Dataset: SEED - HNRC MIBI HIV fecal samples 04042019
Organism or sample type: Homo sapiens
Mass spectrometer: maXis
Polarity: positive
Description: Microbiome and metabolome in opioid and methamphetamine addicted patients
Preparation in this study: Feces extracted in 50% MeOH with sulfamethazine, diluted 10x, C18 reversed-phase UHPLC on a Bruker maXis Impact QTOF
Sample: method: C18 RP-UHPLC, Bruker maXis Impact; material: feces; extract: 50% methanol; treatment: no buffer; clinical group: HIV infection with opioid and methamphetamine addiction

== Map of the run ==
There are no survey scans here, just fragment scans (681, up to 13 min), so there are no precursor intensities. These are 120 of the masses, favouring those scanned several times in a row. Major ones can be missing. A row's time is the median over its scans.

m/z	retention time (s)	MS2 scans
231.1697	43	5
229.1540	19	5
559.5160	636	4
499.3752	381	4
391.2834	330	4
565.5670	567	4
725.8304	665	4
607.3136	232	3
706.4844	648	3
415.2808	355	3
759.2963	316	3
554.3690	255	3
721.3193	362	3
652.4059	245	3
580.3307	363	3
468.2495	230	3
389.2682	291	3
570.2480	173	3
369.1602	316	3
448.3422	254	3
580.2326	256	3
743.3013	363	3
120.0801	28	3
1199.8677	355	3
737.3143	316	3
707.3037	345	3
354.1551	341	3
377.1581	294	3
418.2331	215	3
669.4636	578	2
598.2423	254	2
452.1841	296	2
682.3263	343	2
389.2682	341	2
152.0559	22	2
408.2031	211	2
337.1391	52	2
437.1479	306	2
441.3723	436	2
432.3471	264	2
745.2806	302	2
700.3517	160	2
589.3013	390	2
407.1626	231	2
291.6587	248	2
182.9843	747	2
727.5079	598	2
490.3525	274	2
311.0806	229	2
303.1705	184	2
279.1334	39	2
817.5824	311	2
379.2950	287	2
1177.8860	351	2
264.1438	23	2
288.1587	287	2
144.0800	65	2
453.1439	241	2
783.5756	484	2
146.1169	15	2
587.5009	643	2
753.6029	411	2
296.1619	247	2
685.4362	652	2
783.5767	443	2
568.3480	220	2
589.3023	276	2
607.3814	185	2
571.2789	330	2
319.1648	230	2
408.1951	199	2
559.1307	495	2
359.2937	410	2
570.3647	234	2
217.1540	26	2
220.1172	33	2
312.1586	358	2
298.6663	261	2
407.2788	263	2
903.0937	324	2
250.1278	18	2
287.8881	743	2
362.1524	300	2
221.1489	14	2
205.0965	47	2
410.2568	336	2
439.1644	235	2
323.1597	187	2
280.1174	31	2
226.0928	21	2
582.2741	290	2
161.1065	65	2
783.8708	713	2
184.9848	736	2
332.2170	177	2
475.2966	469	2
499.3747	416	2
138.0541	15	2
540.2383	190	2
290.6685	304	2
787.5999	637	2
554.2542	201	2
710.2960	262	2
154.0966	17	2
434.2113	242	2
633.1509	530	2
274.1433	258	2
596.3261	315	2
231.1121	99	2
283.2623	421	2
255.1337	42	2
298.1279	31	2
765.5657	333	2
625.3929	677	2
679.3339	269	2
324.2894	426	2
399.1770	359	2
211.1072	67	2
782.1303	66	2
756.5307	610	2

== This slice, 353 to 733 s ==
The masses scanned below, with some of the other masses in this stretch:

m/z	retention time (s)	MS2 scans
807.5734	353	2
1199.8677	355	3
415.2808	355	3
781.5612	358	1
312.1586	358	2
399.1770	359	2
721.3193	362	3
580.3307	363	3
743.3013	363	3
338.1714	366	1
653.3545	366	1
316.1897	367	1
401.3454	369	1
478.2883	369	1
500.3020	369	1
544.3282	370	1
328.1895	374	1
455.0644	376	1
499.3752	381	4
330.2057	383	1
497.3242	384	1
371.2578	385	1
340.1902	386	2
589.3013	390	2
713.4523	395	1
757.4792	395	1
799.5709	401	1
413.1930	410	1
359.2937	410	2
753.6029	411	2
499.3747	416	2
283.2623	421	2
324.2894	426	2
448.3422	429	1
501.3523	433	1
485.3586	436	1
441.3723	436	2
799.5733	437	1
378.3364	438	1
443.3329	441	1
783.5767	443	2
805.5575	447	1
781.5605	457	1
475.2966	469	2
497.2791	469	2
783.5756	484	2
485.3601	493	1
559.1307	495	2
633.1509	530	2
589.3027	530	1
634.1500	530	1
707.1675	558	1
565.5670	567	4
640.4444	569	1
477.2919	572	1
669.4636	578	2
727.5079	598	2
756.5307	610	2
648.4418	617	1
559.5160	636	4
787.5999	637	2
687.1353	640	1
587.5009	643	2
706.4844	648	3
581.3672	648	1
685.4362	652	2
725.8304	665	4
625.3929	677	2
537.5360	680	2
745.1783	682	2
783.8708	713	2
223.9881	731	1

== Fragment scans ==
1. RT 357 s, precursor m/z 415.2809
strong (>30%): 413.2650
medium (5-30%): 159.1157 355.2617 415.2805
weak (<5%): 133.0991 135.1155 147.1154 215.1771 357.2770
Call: Composition C24H40NaO4+; not identified further.

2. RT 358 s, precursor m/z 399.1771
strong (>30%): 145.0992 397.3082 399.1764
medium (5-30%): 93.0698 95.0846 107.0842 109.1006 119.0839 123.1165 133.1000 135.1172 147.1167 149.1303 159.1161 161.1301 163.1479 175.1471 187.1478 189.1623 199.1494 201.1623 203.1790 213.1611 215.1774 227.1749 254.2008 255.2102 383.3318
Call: Low-mass fragments fit 163.1479 C12H19+, 159.1161 C12H15+, 147.1167 C11H15+, 133.1000 C10H13+, 123.1165 C9H15+, 109.1006 C8H13+, 107.0842 C8H11+, 95.0846 C7H11+, 93.0698 C7H9+. Formula: undetermined. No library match.

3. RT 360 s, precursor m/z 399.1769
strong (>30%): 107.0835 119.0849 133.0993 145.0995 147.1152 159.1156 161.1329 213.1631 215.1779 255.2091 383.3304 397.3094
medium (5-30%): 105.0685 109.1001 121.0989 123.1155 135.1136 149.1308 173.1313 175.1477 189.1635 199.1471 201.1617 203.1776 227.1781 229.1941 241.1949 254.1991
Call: Low-mass fragments fit 173.1313 C13H17+, 159.1156 C12H15+, 149.1308 C11H17+, 147.1152 C11H15+, 145.0995 C11H13+, 123.1155 C9H15+, 119.0849 C9H11+, 109.1001 C8H13+, 105.0685 C8H9+. Formula: undetermined. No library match.

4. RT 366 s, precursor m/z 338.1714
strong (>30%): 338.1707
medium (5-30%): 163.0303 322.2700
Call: Best ion formula, uncertain: C19H25NNaO3+. Another ion of the same compound would help confirm this.

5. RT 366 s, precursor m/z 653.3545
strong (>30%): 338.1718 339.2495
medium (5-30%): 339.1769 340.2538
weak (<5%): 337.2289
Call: Best ion formula, uncertain: C38H50N2NaO6+. Another ion of the same compound would help confirm this. (p = 0.56)

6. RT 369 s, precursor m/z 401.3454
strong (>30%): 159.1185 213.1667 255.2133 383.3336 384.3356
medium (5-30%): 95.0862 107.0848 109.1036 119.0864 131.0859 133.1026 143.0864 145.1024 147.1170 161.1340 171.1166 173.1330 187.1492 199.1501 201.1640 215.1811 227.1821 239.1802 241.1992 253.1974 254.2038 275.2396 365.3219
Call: Losses from the precursor: H2O to 383.3336, 2 H2O to 365.3219. Low-mass fragments fit 171.1166 C13H15+, 107.0848 C8H11+. Formula: undetermined. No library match.

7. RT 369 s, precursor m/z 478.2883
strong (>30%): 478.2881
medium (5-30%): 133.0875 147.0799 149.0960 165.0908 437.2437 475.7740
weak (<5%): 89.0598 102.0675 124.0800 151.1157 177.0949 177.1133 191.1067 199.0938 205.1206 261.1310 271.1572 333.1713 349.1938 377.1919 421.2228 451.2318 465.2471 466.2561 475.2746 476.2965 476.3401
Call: Low-mass fragments fit 165.0908 C10H13O2+, 149.0960 C10H13O+, 89.0598 C4H9O2+. Commonly read as 89.0598 (polyethylene glycol unit), though other structures fit. Formula: undetermined. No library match.

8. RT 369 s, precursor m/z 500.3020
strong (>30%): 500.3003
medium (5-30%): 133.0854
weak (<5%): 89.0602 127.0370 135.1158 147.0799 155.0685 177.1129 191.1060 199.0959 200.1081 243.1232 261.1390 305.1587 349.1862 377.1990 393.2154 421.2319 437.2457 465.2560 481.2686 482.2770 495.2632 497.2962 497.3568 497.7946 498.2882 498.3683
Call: Low-mass fragments fit 135.1158 C10H15+, 133.0854 C6H13O3+, 89.0602 C4H9O2+. Commonly read as 133.0854 (polyethylene glycol unit), 89.0602 (polyethylene glycol unit), though other structures fit. Formula: undetermined. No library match.

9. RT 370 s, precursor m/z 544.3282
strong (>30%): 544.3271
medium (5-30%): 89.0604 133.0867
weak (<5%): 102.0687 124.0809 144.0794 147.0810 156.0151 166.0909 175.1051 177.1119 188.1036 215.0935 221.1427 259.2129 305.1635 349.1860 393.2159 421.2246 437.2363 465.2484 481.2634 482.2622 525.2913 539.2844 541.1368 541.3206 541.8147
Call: Low-mass fragments fit 144.0794 C10H10N+. Formula: undetermined. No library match.

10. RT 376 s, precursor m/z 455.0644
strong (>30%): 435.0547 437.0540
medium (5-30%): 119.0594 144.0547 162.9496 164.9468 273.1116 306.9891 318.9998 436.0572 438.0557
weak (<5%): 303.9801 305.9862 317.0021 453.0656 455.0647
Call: Losses from the precursor: H2O to 437.0540. Low-mass fragments fit 119.0594 C7H7N2+. Formula candidates: C20H17FKN2O7+ 0.13. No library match.

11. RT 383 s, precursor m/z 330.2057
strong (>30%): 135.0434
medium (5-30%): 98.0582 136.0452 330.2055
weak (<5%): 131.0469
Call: Composition C20H28NO3+; not identified further. (p = 0.96). Class: Benzodioxoles. This scan alone may not settle the call.
Peak formulas, by exact mass: 135.0434 = C8H7O2+; 330.2055 = C20H28NO3+ (precursor)

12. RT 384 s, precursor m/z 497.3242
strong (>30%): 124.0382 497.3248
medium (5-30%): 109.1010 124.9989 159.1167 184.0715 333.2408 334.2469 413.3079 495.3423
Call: Low-mass fragments fit 159.1167 C12H15+, 109.1010 C8H13+. Formula: undetermined. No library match.

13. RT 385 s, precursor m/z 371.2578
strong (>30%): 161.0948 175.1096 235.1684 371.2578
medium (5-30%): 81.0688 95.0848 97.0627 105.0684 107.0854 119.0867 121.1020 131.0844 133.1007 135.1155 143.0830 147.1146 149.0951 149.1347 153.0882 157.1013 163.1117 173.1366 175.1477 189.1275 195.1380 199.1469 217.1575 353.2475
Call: Likely 3-oxochola-4,6-dien-24-oate, CC(CCC(=O)O)C1CCC2C3C=CC4=CC(=O)CCC4(C)C3CCC12C (C24H34O3, [M+H]+). (p = 0.84). Class: Steroids and steroid derivatives.
Candidates for C24H34O3 [M+H]+, with the chance of each: 3-oxochola-4,6-dien-24-oate, CC(CCC(=O)O)C1CCC2C3C=CC4=CC(=O)CCC4(C)C3CCC12C, p=84%; C=CCC1CC2=CC(=O)CCC2(C)C2CCC3(C)C(CC(=O)O)CCC3C12, p=3%; other, p=13%
Peak formulas, by exact mass: 81.0688 = C6H9+; 95.0848 = C7H11+; 105.0684 = C8H9+; 107.0854 = C8H11+; 131.0844 = C10H11+; 133.1007 = C10H13+; 135.1155 = C10H15+; 149.0951 = C10H13O+; 161.0948 = C11H13O+; 163.1117 = C11H15O+; 175.1096 = C12H15O+; 175.1477 = C13H19+; 195.1380 = C12H19O2+; 199.1469 = C15H19+; 217.1575 = C15H21O+; 235.1684 = C15H23O2+; 353.2475 = C24H33O2+; 371.2578 = C24H35O3+ (precursor)

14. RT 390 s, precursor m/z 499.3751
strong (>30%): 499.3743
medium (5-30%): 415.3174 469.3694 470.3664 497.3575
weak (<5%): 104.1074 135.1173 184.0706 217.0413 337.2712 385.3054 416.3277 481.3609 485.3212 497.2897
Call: Best ion formula, uncertain: C30H52NaO4+. This scan alone may not settle the call.

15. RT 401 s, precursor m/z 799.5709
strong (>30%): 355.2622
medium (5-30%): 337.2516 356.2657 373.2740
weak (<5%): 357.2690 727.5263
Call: [M+H]+ of C48H78O9; a weak lead is CC(CCC(=O)OC1CCC2(C)C(C1)CC(O)C1C2CC(O)C2(C)C(C(C)CCC(=O)O)CCC12)C1CCC2C3C(O)CC4CC(O)CCC4(C)C3CC(O)C12C or something close to it. (p = 0.51).
Candidates for C48H78O9 [M+H]+, with the chance of each: CC(CCC(=O)OC1CCC2(C)C(C1)CC(O)C1C2CC(O)C2(C)C(C(C)CCC(=O)O)CCC12)C1CCC2C3C(O)CC4CC(O)CCC4(C)C3CC(O)C12C, p=22%; CC(CCC(=O)OC(=O)CCC(C)C1CCC2C3C(O)CC4CC(O)CCC4(C)C3CC(O)C12C)C1CCC2C3C(O)CC4CC(O)CCC4(C)C3CC(O)C12C, p=22%; other, p=56%
Peak formulas, by exact mass: 337.2516 = C24H33O+; 355.2622 = C24H35O2+; 727.5263 = C48H71O5+

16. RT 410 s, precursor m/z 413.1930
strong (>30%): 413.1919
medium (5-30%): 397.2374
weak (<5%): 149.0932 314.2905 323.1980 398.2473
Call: Composition C22H30NaO6+; not identified further.

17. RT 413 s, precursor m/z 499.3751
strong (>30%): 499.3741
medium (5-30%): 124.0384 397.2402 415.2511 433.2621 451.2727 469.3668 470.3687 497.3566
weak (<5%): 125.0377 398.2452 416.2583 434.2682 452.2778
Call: Best ion formula, uncertain: C30H52NaO4+. This scan alone may not settle the call.

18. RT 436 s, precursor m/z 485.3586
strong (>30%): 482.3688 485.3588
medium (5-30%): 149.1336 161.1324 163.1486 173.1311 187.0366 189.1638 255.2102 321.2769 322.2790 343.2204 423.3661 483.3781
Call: Best ion formula, uncertain: C29H50NaO4+. Another ion of the same compound would help confirm this.

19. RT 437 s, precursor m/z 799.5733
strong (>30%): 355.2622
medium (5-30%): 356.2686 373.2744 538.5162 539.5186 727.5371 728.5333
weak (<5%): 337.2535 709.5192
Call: [M+H]+ of C48H78O9; a weak lead is CC(CCC(=O)OC1CCC2(C)C(C1)CC(O)C1C2CC(O)C2(C)C(C(C)CCC(=O)O)CCC12)C1CCC2C3C(O)CC4CC(O)CCC4(C)C3CC(O)C12C or something close to it. (p = 0.51).
Candidates for C48H78O9 [M+H]+, with the chance of each: CC(CCC(=O)OC1CCC2(C)C(C1)CC(O)C1C2CC(O)C2(C)C(C(C)CCC(=O)O)CCC12)C1CCC2C3C(O)CC4CC(O)CCC4(C)C3CC(O)C12C, p=25%; CC(CCC(=O)OC(=O)CCC(C)C1CCC2C3C(O)CC4CC(O)CCC4(C)C3CC(O)C12C)C1CCC2C3C(O)CC4CC(O)CCC4(C)C3CC(O)C12C, p=25%; other, p=50%
Peak formulas, by exact mass: 355.2622 = C24H35O2+; 356.2686 = C24H36O2+•; 539.5186 = C38H67O+

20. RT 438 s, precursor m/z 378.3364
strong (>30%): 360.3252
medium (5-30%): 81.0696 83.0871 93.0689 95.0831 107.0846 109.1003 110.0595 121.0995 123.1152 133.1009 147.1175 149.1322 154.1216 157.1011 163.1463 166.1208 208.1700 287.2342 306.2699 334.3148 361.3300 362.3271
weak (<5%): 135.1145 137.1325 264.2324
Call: Tentatively the lipid FA 20:3;O amide of isobutylamine (C24H43NO2, [M+H]+). (p = 0.58).
Peak formulas, by exact mass: 81.0696 = C6H9+; 93.0689 = C7H9+; 107.0846 = C8H11+; 109.1003 = C8H13+; 110.0595 = C6H8NO+; 121.0995 = C9H13+; 123.1152 = C9H15+; 133.1009 = C10H13+; 137.1325 = C10H17+; 149.1322 = C11H17+; 154.1216 = C9H16NO+; 157.1011 = C12H13+; 163.1463 = C12H19+; 166.1208 = C10H16NO+; 264.2324 = C17H30NO+; 360.3252 = C24H42NO+

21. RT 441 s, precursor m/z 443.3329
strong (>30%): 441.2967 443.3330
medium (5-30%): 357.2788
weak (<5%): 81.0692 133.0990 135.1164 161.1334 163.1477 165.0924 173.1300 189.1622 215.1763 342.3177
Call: Low-mass fragments fit 135.1164 C10H15+, 81.0692 C6H9+. Formula: undetermined. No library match.

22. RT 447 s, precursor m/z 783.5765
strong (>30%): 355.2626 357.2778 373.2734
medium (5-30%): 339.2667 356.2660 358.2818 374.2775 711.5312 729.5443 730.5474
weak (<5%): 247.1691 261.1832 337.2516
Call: [M+H]+ of C48H78O8; a weak lead is CC(CCC(=O)O)C1CCC2C3C(O)CC4CC(OC(=O)CCC(C)C5CCC6C7C(O)CC8CC(O)CCC8(C)C7CC(O)C56C)CCC4(C)C3CCC12C or something close to it. (p = 0.51).
Candidates for C48H78O8 [M+H]+, with the chance of each: CC(CCC(=O)O)C1CCC2C3C(O)CC4CC(OC(=O)CCC(C)C5CCC6C7C(O)CC8CC(O)CCC8(C)C7CC(O)C56C)CCC4(C)C3CCC12C, p=21%; CC(CCC(=O)OC1CCC2(C)C(C1)CC(O)C1C2CC(O)C2(C)C(C(C)CCC(=O)O)CCC12)C1CCC2C3CCC4CC(O)CCC4(C)C3CC(O)C12C, p=10%; CC(CCC(=O)OC1CCC2(C)C(C1)CC(O)C1C2CC(O)C2(C)C(C(C)CCC(=O)O)CCC12)C1CCC2C3C(O)CC4CC(O)CCC4(C)C3CCC12C, p=7%; other, p=62%
Peak formulas, by exact mass: 247.1691 = C16H23O2+; 261.1832 = C17H25O2+; 337.2516 = C24H33O+; 339.2667 = C24H35O+; 355.2626 = C24H35O2+; 357.2778 = C24H37O2+; 373.2734 = C24H37O3+; 711.5312 = C48H71O4+; 729.5443 = C48H73O5+

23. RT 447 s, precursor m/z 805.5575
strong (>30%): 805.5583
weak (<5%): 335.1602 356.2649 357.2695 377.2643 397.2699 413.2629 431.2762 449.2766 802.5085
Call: Elutes with scan 22, and together they fit one molecule, C48H78O8, as [M+H]+ there and [M+Na]+ here. So this ion is probably C48H78NaO8+.
Peak formulas, by exact mass: 356.2649 = C22H37NaO2+•; 413.2629 = C24H38NaO4+; 805.5583 = C48H78NaO8+ (precursor)

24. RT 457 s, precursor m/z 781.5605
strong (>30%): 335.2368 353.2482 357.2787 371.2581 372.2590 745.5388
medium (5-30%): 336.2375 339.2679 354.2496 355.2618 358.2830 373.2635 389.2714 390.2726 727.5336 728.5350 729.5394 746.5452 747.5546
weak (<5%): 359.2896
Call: Ion C48H77O8+, likely [M+H]+ of C48H76O8; structure open. (p = 0.75).
Candidates for C48H76O8 [M+H]+, with the chance of each: CC(CCC(=O)O)C1CCC2C3C(O)CC4CC(OC(=O)CCC(C)C5CCC6C7C(=O)CC8CC(O)CCC8(C)C7CC(O)C56C)CCC4(C)C3CCC12C (in silico), p=14%; other, p=86%
Peak formulas, by exact mass: 335.2368 = C24H31O+; 339.2679 = C24H35O+; 355.2618 = C24H35O2+; 357.2787 = C24H37O2+; 371.2581 = C24H35O3+; 728.5350 = C48H72O5+•; 745.5388 = C48H73O6+; 746.5452 = C48H74O6+•

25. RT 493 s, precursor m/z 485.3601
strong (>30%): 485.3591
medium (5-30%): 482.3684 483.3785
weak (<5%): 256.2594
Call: Best ion formula, uncertain: C29H50NaO4+. Another ion of the same compound would help confirm this.

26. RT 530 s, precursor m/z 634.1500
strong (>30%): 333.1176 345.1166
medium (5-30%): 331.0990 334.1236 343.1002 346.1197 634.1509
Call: Formula candidates: C30H29NNaO13+ 0.11. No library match.

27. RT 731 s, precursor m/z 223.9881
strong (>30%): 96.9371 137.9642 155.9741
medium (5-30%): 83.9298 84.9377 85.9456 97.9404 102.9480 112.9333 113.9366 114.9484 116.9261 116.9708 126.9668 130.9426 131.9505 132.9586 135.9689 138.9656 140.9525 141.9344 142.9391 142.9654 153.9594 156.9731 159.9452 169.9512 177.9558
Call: Reads as inorganic or metal-containing ion. (p = 0.65)

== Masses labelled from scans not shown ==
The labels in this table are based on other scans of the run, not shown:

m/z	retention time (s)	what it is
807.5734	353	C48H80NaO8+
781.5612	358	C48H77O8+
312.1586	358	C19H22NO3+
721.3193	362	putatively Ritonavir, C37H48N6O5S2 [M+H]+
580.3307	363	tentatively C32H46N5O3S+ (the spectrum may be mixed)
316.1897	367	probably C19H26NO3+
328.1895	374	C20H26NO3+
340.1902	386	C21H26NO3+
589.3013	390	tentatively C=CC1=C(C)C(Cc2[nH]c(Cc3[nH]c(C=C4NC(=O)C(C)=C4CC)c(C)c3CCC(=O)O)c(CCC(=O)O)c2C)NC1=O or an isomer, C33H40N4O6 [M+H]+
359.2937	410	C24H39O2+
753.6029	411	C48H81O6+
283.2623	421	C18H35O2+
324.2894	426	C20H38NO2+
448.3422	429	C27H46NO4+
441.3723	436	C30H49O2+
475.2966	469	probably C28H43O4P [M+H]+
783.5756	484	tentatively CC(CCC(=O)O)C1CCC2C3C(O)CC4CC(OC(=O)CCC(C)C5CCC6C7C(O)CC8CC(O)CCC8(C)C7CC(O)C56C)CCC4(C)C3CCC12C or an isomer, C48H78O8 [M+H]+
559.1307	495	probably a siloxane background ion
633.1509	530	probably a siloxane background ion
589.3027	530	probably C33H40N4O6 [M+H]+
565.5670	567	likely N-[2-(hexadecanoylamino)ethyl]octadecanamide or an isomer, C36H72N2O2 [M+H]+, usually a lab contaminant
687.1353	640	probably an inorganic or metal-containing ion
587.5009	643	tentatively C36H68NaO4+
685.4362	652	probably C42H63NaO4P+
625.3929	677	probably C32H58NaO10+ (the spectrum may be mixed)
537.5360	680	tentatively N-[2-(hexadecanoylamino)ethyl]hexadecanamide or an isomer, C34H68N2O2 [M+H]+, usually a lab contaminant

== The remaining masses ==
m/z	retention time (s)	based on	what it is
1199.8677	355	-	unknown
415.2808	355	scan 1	probably C24H40NaO4+
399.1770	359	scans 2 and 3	unknown
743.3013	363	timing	probably [M+Na]+ of the molecule that gives 721.3193 (putatively Ritonavir)
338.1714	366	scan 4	tentatively C19H25NNaO3+
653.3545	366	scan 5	tentatively C38H50N2NaO6+
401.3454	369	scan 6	unknown
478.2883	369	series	probably an ethoxylated polymer, one of a series 44.026 Da apart in neutral mass
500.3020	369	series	probably an ethoxylated polymer, one of a series 44.026 Da apart in neutral mass
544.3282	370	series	probably an ethoxylated polymer, one of a series 44.026 Da apart in neutral mass
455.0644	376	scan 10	unknown
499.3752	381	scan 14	tentatively C30H52NaO4+
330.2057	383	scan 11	probably C20H28NO3+
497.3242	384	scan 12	unknown
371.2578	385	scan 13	likely 3-oxochola-4,6-dien-24-oate, C24H34O3 [M+H]+
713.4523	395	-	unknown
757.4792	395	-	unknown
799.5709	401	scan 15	tentatively CC(CCC(=O)OC1CCC2(C)C(C1)CC(O)C1C2CC(O)C2(C)C(C(C)CCC(=O)O)CCC12)C1CCC2C3C(O)CC4CC(O)CCC4(C)C3CC(O)C12C or an isomer, C48H78O9 [M+H]+
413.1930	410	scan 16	probably C22H30NaO6+
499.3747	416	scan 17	tentatively C30H52NaO4+
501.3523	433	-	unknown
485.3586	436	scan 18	tentatively C29H50NaO4+
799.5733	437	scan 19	tentatively CC(CCC(=O)OC1CCC2(C)C(C1)CC(O)C1C2CC(O)C2(C)C(C(C)CCC(=O)O)CCC12)C1CCC2C3C(O)CC4CC(O)CCC4(C)C3CC(O)C12C or an isomer, C48H78O9 [M+H]+
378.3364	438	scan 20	tentatively FA 20:3;O amide of isobutylamine, C24H43NO2 [M+H]+
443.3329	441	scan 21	unknown
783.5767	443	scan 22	tentatively CC(CCC(=O)O)C1CCC2C3C(O)CC4CC(OC(=O)CCC(C)C5CCC6C7C(O)CC8CC(O)CCC8(C)C7CC(O)C56C)CCC4(C)C3CCC12C or an isomer, C48H78O8 [M+H]+
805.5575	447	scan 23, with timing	probably [M+Na]+ of the molecule that gives 783.5767 (C48H78O8)
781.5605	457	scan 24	probably C48H76O8 [M+H]+
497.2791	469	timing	probably [M+Na]+ of the molecule that gives 475.2966 (C28H43O4P)
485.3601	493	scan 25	tentatively C29H50NaO4+
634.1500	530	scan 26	unknown
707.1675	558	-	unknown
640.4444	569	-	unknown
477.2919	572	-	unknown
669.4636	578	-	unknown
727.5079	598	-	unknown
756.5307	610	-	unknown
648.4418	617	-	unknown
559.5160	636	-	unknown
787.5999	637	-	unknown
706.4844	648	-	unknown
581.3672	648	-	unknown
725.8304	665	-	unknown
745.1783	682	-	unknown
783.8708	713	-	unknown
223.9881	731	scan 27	probably an inorganic or metal-containing ion

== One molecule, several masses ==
- At 362 s, 2 masses probably come from one molecule, putatively Ritonavir (C37H48N6O5S2): 721.3193 [M+H]+ and 743.3013 [M+Na]+.
- At 443 s, 2 masses probably come from one molecule, tentatively CC(CCC(=O)O)C1CCC2C3C(O)CC4CC(OC(=O)CCC(C)C5CCC6C7C(O)CC8CC(O)CCC8(C)C7CC(O)C56C)CCC4(C)C3CCC12C or an isomer (C48H78O8): 783.5767 [M+H]+ and 805.5575 [M+Na]+.
- At 469 s, 2 masses probably come from one molecule, C28H43O4P: 475.2966 [M+H]+ and 497.2791 [M+Na]+.